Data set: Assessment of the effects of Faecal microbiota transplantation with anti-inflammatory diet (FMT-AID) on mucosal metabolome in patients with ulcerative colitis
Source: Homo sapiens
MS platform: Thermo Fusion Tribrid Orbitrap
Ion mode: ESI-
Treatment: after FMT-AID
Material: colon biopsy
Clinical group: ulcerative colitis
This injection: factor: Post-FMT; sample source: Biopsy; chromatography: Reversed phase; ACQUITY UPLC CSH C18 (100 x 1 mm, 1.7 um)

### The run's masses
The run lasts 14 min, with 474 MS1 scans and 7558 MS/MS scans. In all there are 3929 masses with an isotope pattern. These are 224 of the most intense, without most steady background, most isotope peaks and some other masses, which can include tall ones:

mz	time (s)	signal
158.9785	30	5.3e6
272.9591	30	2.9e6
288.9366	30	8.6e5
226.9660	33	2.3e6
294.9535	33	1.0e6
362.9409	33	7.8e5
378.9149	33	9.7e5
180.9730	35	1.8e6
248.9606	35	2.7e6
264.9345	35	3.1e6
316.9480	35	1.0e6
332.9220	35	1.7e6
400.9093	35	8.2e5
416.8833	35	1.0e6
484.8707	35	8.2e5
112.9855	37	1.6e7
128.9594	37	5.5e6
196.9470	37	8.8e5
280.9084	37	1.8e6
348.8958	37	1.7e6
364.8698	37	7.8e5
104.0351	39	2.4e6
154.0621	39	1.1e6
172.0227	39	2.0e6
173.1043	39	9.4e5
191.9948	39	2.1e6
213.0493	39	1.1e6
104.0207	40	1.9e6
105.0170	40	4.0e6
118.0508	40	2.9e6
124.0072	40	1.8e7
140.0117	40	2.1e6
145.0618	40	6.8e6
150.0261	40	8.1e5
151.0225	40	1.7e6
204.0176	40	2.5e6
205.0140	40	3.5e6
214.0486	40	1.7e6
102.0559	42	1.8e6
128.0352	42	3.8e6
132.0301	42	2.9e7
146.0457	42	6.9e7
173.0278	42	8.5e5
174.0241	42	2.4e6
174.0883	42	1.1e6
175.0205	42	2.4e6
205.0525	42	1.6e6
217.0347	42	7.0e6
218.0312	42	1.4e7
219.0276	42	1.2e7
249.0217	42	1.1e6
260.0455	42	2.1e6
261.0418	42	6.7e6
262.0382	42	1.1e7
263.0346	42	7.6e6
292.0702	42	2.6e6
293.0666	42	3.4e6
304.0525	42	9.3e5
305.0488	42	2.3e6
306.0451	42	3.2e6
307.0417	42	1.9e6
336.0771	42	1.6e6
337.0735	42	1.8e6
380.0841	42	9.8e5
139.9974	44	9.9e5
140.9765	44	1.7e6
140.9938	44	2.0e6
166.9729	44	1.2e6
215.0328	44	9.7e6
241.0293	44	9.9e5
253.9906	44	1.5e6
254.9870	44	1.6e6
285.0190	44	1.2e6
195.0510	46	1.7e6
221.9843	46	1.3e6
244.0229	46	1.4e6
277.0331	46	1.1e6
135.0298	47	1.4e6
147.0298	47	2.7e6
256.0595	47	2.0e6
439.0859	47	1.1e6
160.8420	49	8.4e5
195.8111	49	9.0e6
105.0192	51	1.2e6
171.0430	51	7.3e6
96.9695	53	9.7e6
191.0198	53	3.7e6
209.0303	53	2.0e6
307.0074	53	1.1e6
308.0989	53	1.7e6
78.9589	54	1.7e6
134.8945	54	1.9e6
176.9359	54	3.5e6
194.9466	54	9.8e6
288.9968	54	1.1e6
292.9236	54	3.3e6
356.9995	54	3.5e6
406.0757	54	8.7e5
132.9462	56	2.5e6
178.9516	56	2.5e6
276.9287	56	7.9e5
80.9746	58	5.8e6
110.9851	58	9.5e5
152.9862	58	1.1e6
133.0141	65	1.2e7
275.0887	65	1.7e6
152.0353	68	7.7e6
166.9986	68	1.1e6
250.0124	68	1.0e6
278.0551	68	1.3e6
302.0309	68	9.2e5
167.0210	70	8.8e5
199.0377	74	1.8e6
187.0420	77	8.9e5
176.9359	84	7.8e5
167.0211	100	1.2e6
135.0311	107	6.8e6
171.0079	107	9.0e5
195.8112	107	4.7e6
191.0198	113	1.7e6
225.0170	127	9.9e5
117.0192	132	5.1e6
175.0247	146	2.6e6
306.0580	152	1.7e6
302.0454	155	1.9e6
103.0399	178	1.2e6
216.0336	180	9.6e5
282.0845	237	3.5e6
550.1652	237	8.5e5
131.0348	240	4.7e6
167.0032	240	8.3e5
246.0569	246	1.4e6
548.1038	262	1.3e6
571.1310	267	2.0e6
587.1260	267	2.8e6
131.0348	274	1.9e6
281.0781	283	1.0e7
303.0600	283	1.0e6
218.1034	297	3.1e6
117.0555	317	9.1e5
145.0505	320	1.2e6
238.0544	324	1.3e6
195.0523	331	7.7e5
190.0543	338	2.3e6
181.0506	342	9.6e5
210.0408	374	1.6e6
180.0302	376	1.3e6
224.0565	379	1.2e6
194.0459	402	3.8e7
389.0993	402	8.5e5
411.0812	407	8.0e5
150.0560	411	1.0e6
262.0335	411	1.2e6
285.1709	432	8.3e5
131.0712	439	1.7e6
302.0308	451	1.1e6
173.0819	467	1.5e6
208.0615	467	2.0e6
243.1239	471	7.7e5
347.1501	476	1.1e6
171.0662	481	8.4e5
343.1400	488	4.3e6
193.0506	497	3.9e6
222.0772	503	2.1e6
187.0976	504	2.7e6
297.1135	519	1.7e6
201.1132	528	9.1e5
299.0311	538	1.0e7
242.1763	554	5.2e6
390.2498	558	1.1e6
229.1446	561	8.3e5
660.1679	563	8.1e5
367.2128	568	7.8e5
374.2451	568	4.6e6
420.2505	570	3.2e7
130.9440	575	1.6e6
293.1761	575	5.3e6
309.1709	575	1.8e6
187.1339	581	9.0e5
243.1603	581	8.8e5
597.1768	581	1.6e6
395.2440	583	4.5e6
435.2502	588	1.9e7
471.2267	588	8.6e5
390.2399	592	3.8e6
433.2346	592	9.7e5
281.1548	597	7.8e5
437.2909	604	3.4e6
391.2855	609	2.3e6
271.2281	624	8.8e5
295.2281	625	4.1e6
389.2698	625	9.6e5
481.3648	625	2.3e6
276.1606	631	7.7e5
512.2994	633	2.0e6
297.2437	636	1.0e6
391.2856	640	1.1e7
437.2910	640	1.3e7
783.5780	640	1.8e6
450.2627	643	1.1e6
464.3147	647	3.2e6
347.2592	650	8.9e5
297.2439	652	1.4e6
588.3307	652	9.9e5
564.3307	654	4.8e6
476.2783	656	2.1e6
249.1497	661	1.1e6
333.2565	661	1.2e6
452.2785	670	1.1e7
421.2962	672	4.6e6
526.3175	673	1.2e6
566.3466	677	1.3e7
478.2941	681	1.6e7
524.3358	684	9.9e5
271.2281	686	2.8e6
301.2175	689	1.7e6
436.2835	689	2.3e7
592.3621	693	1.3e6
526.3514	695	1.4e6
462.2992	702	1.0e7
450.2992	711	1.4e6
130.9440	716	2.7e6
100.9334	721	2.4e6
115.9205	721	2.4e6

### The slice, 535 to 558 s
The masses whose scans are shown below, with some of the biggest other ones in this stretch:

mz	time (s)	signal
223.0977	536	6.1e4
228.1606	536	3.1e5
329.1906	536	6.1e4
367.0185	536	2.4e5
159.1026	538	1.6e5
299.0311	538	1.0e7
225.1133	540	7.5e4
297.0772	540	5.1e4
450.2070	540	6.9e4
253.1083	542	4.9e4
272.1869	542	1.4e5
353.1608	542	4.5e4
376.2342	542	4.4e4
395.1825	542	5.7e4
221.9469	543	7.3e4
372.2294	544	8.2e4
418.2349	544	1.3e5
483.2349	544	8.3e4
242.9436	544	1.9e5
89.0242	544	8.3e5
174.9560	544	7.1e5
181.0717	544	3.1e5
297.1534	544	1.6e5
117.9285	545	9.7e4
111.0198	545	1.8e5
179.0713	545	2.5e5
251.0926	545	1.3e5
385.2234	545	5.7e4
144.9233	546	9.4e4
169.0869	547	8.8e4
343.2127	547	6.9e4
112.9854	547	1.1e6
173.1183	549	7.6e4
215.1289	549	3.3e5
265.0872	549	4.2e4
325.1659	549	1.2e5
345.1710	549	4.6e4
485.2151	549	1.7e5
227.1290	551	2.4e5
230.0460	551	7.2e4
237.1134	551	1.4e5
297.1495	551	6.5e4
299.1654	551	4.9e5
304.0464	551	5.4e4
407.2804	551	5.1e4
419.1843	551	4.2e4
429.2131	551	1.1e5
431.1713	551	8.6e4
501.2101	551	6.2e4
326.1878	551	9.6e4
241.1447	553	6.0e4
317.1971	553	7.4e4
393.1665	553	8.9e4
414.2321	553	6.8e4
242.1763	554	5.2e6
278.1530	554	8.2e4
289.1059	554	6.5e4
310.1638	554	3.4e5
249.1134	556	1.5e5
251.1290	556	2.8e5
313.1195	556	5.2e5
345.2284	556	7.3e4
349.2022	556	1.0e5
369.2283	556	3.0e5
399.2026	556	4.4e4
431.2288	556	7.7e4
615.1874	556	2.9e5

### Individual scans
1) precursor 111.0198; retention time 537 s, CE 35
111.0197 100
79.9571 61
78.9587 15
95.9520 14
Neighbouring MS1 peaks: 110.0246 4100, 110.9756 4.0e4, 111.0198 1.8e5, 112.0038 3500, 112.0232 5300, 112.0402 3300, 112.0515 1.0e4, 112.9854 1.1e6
Likely inorganic or metal-containing ion. Confidence 0.80.

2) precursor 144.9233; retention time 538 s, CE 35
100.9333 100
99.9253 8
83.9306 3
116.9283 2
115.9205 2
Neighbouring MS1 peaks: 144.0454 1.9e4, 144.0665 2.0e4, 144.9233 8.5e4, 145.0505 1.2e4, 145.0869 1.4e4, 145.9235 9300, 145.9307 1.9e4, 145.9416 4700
Likely inorganic or metal-containing ion. Confidence 0.80.

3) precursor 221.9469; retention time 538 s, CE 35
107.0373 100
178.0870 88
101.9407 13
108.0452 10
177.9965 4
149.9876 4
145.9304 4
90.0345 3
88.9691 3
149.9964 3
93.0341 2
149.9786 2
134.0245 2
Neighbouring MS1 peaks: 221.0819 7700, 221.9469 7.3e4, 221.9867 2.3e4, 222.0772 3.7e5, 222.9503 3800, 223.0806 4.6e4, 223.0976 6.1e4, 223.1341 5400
Likely inorganic or metal-containing ion. This scan alone may not settle the call. Confidence 0.78. The spectrum may be mixed.

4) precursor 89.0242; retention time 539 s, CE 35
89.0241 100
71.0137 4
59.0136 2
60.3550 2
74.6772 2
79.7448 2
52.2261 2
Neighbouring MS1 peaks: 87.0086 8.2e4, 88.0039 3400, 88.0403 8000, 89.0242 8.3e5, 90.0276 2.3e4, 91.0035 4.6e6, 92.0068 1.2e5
Tentatively Glyceraldehyde, O=CC(O)CO or a related isomer (C3H6O3, [M-H]-).

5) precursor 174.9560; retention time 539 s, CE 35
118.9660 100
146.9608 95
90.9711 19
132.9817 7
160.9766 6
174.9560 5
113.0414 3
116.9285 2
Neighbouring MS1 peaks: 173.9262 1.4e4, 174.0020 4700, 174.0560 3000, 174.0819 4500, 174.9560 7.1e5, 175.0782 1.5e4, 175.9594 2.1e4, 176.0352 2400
Likely calcium adduct ion: CaC3H3O6-. Confidence 0.89.

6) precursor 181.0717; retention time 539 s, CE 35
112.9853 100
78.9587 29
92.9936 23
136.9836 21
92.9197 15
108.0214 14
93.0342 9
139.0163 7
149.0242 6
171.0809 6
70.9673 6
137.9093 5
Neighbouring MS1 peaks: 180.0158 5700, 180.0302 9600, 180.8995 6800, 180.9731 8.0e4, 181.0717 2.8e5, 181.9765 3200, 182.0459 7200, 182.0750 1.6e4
Tentative composition C6H13O6-. Some main peaks are unassigned, so the spectrum may be mixed.

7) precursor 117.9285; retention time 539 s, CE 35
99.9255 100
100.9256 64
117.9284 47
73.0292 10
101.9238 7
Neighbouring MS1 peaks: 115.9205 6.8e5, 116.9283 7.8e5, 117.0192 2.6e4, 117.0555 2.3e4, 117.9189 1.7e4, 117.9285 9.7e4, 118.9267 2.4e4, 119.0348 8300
Likely inorganic or metal-containing ion. Confidence 0.80.

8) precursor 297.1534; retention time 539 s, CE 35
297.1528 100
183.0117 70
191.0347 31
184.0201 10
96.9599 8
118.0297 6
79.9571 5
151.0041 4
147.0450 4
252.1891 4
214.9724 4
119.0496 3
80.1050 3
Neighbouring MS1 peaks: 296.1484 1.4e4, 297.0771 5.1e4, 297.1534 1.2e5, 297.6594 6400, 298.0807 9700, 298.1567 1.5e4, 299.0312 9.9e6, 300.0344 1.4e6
Tentatively 4-decan-3-ylbenzenesulfonic acid, CCCCCCCC(CC)c1ccc(S(=O)(=O)O)cc1 or a related isomer (C16H26O3S, [M-H]-). Confidence 0.50. Class: Benzene and substituted derivatives.
Annotated peaks:
  297.1528 = C16H25O3S- (precursor)
  184.0201 = C8H8O3S-•
  183.0117 = C8H7O3S- (loss of C8H18)
  147.0450 = C9H7O2-
  119.0496 = C8H7O- (loss of C8H18O2S)

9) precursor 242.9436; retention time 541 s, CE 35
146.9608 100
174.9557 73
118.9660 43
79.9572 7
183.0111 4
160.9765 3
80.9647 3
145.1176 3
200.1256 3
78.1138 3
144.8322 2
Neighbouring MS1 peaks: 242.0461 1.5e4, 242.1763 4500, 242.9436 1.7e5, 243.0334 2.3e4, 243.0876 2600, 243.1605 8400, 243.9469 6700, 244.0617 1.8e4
Likely inorganic or metal-containing ion. This scan alone may not settle the call. Confidence 0.78.

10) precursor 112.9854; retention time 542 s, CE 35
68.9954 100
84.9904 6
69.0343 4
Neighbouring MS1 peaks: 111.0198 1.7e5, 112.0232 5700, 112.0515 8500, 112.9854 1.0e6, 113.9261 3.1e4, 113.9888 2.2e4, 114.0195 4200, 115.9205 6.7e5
[M-H]- of C2HF3O2, probably Trifluoroacetic acid, O=C(O)C(F)(F)F. Confidence 0.81. Class: Carboxylic acids and derivatives.
Chance of each structure for C2HF3O2 [M-H]-:
  Trifluoroacetic acid, O=C(O)C(F)(F)F, p=0.81
  none of these, p=0.19
Annotated peaks:
  84.9904 = CF3O- (loss of CO)
  68.9954 = CF3- (loss of CO2)

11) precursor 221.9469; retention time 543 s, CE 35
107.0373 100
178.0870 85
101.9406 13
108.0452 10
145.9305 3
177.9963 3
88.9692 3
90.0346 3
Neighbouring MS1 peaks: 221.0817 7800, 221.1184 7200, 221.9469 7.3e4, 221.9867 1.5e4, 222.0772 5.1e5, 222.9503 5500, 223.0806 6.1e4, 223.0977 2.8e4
Likely inorganic or metal-containing ion. This scan alone may not settle the call. Confidence 0.78. The spectrum may be mixed.

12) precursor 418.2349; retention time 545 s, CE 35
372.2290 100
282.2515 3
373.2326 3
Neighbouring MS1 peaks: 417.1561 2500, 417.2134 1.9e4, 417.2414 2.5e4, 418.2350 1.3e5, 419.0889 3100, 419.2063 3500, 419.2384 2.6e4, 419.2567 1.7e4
Composition C22H32N3O5-; not identified further. Confidence 0.93.
Annotated peaks:
  372.2290 = C21H30N3O3- (loss of CH2O2)

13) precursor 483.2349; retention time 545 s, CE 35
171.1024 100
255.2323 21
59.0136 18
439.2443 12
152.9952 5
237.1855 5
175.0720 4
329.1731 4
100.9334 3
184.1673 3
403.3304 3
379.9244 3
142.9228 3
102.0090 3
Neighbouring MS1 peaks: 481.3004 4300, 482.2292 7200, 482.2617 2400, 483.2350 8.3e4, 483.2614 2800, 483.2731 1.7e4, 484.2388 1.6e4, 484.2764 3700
Losses from the precursor: CO2 to 439.2443. Tentative formulas, best first: C23H35N2O9- 0.69. Top candidate: [M-H]- of C23H36N2O9. If C23H35N2O9-: assigned ions: 439.2443 C22H35N2O7-, 255.2323 C16H31O2-, 237.1855 C15H25O2-, 175.0720 C6H11N2O4-, 171.1024 C9H15O3-, 59.0136 C2H3O2-.

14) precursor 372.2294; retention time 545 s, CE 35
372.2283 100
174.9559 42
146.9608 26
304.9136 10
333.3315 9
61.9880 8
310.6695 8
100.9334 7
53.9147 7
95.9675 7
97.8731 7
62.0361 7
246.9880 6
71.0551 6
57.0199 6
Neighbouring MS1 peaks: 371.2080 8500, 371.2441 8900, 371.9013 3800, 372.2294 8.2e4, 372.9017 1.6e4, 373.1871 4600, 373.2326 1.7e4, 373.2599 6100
Elutes with scan 12, whose fragments include this mass, so it may be a piece formed before the scan. Without that clue: Tentative composition C21H30N3O3-. Another ion of the same compound would help confirm this.

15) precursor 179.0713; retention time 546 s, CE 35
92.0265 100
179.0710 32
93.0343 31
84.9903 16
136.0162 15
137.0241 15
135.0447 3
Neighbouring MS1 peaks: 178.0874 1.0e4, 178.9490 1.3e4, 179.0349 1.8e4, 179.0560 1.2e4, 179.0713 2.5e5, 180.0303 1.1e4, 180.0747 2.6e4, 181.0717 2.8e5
Composition C10H11O3-; not identified further. Confidence 1.00. Class: Benzene and substituted derivatives.
Annotated peaks:
  179.0710 = C10H11O3- (precursor)
  137.0241 = C7H5O3- (loss of C3H6)
  136.0162 = C7H4O3-•
  93.0343 = C6H5O- (loss of C4H6O2)
  92.0265 = C6H4O-•

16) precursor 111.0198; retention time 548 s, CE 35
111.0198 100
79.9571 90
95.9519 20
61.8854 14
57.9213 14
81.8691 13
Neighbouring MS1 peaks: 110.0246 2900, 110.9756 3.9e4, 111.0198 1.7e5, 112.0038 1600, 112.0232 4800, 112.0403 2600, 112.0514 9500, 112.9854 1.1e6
Likely inorganic or metal-containing ion. Confidence 0.65.

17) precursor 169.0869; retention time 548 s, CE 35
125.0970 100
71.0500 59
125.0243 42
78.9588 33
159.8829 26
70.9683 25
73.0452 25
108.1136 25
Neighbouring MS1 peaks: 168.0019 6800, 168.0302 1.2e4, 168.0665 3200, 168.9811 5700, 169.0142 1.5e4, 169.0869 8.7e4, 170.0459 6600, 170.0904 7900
Composition C9H13O3-; not identified further. Confidence 0.94.
Chance of each structure for C9H14O3 [M-H]-:
  Myrotheciumone A, CC1C2CC(=O)OC2CC1(C)O, p=0.14
  none of these, p=0.86
Annotated peaks:
  125.0970 = C8H13O- (loss of CO2)
  125.0243 = C6H5O3- (loss of C3H8)
  71.0500 = C4H7O- (loss of C5H6O2)

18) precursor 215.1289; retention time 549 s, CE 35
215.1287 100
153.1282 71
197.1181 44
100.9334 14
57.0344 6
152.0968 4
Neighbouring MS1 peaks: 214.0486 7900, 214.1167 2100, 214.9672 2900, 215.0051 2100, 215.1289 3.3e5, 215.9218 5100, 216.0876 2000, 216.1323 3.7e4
Likely formula C11H20O4 ([M-H]-, ion C11H19O4-). Confidence 0.99. Class: Fatty Acyls.
Annotated peaks:
  215.1287 = C11H19O4- (precursor)
  197.1181 = C11H17O3- (loss of H2O)
  153.1282 = C10H17O- (loss of CH2O3)
  57.0344 = C3H5O- (loss of C8H14O3)

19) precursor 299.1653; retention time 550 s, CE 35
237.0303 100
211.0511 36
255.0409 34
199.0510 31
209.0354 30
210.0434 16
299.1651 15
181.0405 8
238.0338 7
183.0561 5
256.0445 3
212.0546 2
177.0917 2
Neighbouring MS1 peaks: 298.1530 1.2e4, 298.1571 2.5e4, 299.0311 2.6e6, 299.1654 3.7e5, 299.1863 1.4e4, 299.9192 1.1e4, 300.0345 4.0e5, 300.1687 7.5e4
Tentative composition C19H23O3-. Some main peaks are unassigned, so the spectrum may be mixed. The spectrum may be mixed.

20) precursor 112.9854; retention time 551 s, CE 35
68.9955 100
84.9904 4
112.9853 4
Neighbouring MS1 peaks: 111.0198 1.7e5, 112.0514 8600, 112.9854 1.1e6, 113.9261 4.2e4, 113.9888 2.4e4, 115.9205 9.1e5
[M-H]- of C2HF3O2; best candidate, uncertain: Trifluoroacetic acid, O=C(O)C(F)(F)F. Confidence 0.60. Class: Carboxylic acids and derivatives.
Chance of each structure for C2HF3O2 [M-H]-:
  Trifluoroacetic acid, O=C(O)C(F)(F)F, p=0.60
  none of these, p=0.40
Annotated peaks:
  112.9853 = C2F3O2- (precursor)
  84.9904 = CF3O- (loss of CO)
  68.9955 = CF3- (loss of CO2)

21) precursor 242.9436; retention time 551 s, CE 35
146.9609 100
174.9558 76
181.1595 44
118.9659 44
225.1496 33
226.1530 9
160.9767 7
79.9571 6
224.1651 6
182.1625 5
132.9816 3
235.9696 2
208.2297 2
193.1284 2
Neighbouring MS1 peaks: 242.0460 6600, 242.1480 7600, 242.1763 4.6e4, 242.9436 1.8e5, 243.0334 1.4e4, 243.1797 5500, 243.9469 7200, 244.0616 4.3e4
Likely inorganic or metal-containing ion. This scan alone may not settle the call. Confidence 0.78.

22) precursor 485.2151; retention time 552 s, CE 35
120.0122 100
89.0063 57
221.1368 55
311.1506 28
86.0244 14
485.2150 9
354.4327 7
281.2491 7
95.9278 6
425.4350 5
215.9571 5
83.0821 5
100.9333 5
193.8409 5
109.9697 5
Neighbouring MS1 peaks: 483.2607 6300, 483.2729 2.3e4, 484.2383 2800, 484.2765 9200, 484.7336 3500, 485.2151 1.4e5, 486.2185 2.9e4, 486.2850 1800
Tentative formulas, best first: C23H37N2O5S2- 0.13.

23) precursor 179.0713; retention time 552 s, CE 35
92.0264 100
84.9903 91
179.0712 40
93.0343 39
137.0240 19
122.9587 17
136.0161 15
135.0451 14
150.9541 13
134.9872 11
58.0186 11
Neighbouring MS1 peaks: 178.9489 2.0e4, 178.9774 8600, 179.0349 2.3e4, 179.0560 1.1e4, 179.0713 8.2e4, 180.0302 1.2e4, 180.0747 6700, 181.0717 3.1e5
[M-H]- of C10H12O3; best candidate, uncertain: Propylparaben, CCCOC(=O)c1ccc(O)cc1. Confidence 0.63. Class: Benzene and substituted derivatives.
Chance of each structure for C10H12O3 [M-H]-:
  Propylparaben, CCCOC(=O)c1ccc(O)cc1, p=0.63
  Isopropylparaben, CC(C)OC(=O)c1ccc(O)cc1, p=0.06
  propyl 3-hydroxybenzoate, CCCOC(=O)c1cccc(O)c1, p=0.04
  none of these, p=0.27
Annotated peaks:
  179.0712 = C10H11O3- (precursor)
  137.0240 = C7H5O3- (loss of C3H6)
  136.0161 = C7H4O3-•
  135.0451 = C8H7O2- (loss of C2H4O)
  93.0343 = C6H5O- (loss of C4H6O2)
  92.0264 = C6H4O-•

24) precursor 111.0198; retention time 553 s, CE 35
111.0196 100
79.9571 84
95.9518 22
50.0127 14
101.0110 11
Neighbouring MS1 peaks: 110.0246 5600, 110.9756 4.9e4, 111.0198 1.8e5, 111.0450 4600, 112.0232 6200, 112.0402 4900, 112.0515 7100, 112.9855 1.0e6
Likely inorganic or metal-containing ion. Confidence 0.65.

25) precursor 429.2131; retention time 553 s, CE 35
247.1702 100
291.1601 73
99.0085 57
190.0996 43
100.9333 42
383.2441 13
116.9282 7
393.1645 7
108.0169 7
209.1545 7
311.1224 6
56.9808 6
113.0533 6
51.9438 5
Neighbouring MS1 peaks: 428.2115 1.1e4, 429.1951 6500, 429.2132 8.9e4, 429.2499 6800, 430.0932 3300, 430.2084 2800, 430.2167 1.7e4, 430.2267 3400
Tentative composition C21H33O9-. Confidence 0.83.
Annotated peaks:
  291.1601 = C17H23O4- (loss of C4H10O5)
  247.1702 = C16H23O2- (loss of C5H10O7)
  209.1545 = C13H21O2-
  190.0996 = C12H14O2-•
  99.0085 = C4H3O3-

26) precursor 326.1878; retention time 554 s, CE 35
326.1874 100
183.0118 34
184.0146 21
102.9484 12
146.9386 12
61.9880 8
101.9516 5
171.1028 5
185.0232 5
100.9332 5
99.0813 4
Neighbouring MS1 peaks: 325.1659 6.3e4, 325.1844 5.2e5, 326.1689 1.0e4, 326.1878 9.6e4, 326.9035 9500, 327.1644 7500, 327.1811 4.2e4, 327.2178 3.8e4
Composition C18H29O3S-; not identified further. The selected precursor is its M+1 isotope peak.

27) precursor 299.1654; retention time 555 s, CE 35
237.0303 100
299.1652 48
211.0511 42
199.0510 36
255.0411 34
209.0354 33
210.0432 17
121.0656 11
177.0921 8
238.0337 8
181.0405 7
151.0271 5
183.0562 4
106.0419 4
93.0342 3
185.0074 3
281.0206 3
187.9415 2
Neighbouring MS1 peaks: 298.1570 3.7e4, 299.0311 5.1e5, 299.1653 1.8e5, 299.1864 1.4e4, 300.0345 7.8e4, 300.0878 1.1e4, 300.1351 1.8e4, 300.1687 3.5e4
Tentative composition C19H23O3-. Some main peaks are unassigned, so the spectrum may be mixed. The spectrum may be mixed.

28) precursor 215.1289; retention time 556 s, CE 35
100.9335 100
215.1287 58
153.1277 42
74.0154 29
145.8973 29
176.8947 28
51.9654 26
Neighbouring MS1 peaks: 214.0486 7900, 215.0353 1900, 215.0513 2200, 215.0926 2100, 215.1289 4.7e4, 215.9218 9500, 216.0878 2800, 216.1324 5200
Likely formula C11H20O4 ([M-H]-, ion C11H19O4-). Some main peaks are unassigned, so the spectrum may be mixed.

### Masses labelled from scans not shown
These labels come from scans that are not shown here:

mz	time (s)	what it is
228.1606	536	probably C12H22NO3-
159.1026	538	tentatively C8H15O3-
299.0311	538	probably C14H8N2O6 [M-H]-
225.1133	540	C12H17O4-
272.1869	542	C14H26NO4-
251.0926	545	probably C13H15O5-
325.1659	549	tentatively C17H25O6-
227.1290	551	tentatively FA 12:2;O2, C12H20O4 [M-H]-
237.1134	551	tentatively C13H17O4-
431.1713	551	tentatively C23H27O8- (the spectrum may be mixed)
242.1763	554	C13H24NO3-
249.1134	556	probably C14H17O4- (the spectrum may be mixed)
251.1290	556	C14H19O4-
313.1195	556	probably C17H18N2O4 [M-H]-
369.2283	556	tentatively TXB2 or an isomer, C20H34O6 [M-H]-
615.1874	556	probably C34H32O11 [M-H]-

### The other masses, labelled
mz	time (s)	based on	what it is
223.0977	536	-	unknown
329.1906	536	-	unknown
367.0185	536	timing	probably [M-H+HCOONa]- of the molecule that gives 299.0311 (C14H8N2O6)
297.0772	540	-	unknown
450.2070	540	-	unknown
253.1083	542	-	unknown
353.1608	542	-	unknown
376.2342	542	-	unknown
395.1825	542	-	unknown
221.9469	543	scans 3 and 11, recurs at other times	probably an inorganic or metal-containing ion (perhaps background, or a peak's tail)
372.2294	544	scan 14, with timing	C21H30N3O3-, probably an in-source fragment of the molecule that gives 418.2349 (C22H32N3O5-)
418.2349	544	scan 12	C22H32N3O5-
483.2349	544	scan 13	unknown
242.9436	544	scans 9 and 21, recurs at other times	probably an inorganic or metal-containing ion (perhaps background, or a peak's tail)
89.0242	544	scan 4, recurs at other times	tentatively Glyceraldehyde or an isomer, C3H6O3 [M-H]- (perhaps background, or a peak's tail)
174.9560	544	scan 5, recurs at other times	probably a calcium adduct ion (perhaps background, or a peak's tail)
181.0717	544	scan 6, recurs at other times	tentatively C6H13O6- (the spectrum may be mixed) (perhaps background, or a peak's tail)
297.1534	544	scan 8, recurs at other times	tentatively 4-decan-3-ylbenzenesulfonic acid or an isomer, C16H26O3S [M-H]-, usually a lab contaminant (perhaps background, or a peak's tail)
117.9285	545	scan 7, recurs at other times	probably an inorganic or metal-containing ion (perhaps background, or a peak's tail)
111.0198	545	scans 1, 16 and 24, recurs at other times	probably an inorganic or metal-containing ion (perhaps background, or a peak's tail)
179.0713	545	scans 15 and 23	tentatively Propylparaben, C10H12O3 [M-H]-
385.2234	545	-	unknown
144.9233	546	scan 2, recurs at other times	probably an inorganic or metal-containing ion (perhaps background, or a peak's tail)
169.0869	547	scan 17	C9H13O3-
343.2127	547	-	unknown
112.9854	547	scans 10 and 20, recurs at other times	likely Trifluoroacetic acid, C2HF3O2 [M-H]-, usually a lab contaminant (perhaps background, or a peak's tail)
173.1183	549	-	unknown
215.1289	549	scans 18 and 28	probably C11H20O4 [M-H]-
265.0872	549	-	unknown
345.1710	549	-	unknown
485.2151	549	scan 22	unknown
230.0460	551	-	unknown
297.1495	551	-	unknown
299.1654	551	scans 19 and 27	tentatively C19H23O3- (the spectrum may be mixed)
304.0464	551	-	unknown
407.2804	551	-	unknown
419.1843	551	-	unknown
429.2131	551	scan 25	tentatively C21H33O9-
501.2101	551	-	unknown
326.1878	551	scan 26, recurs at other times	perhaps an isotope peak of C18H29O3S- (perhaps background, or a peak's tail)
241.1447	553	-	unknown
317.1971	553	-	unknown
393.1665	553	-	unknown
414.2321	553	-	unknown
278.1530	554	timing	probably [M+Cl]- of the molecule that gives 242.1763 (C13H25NO3)
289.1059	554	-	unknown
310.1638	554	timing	probably [M-H+HCOONa]- of the molecule that gives 242.1763 (C13H25NO3)
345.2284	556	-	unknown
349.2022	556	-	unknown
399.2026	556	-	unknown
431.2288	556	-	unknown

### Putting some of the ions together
- At 538 s, 2 masses probably come from one molecule, C14H8N2O6: 299.0311 [M-H]- and 367.0185 [M-H+HCOONa]-.
- At 554 s, 3 masses probably come from one molecule, C13H25NO3: 242.1763 [M-H]-, 278.1530 [M+Cl]- and 310.1638 [M-H+HCOONa]-.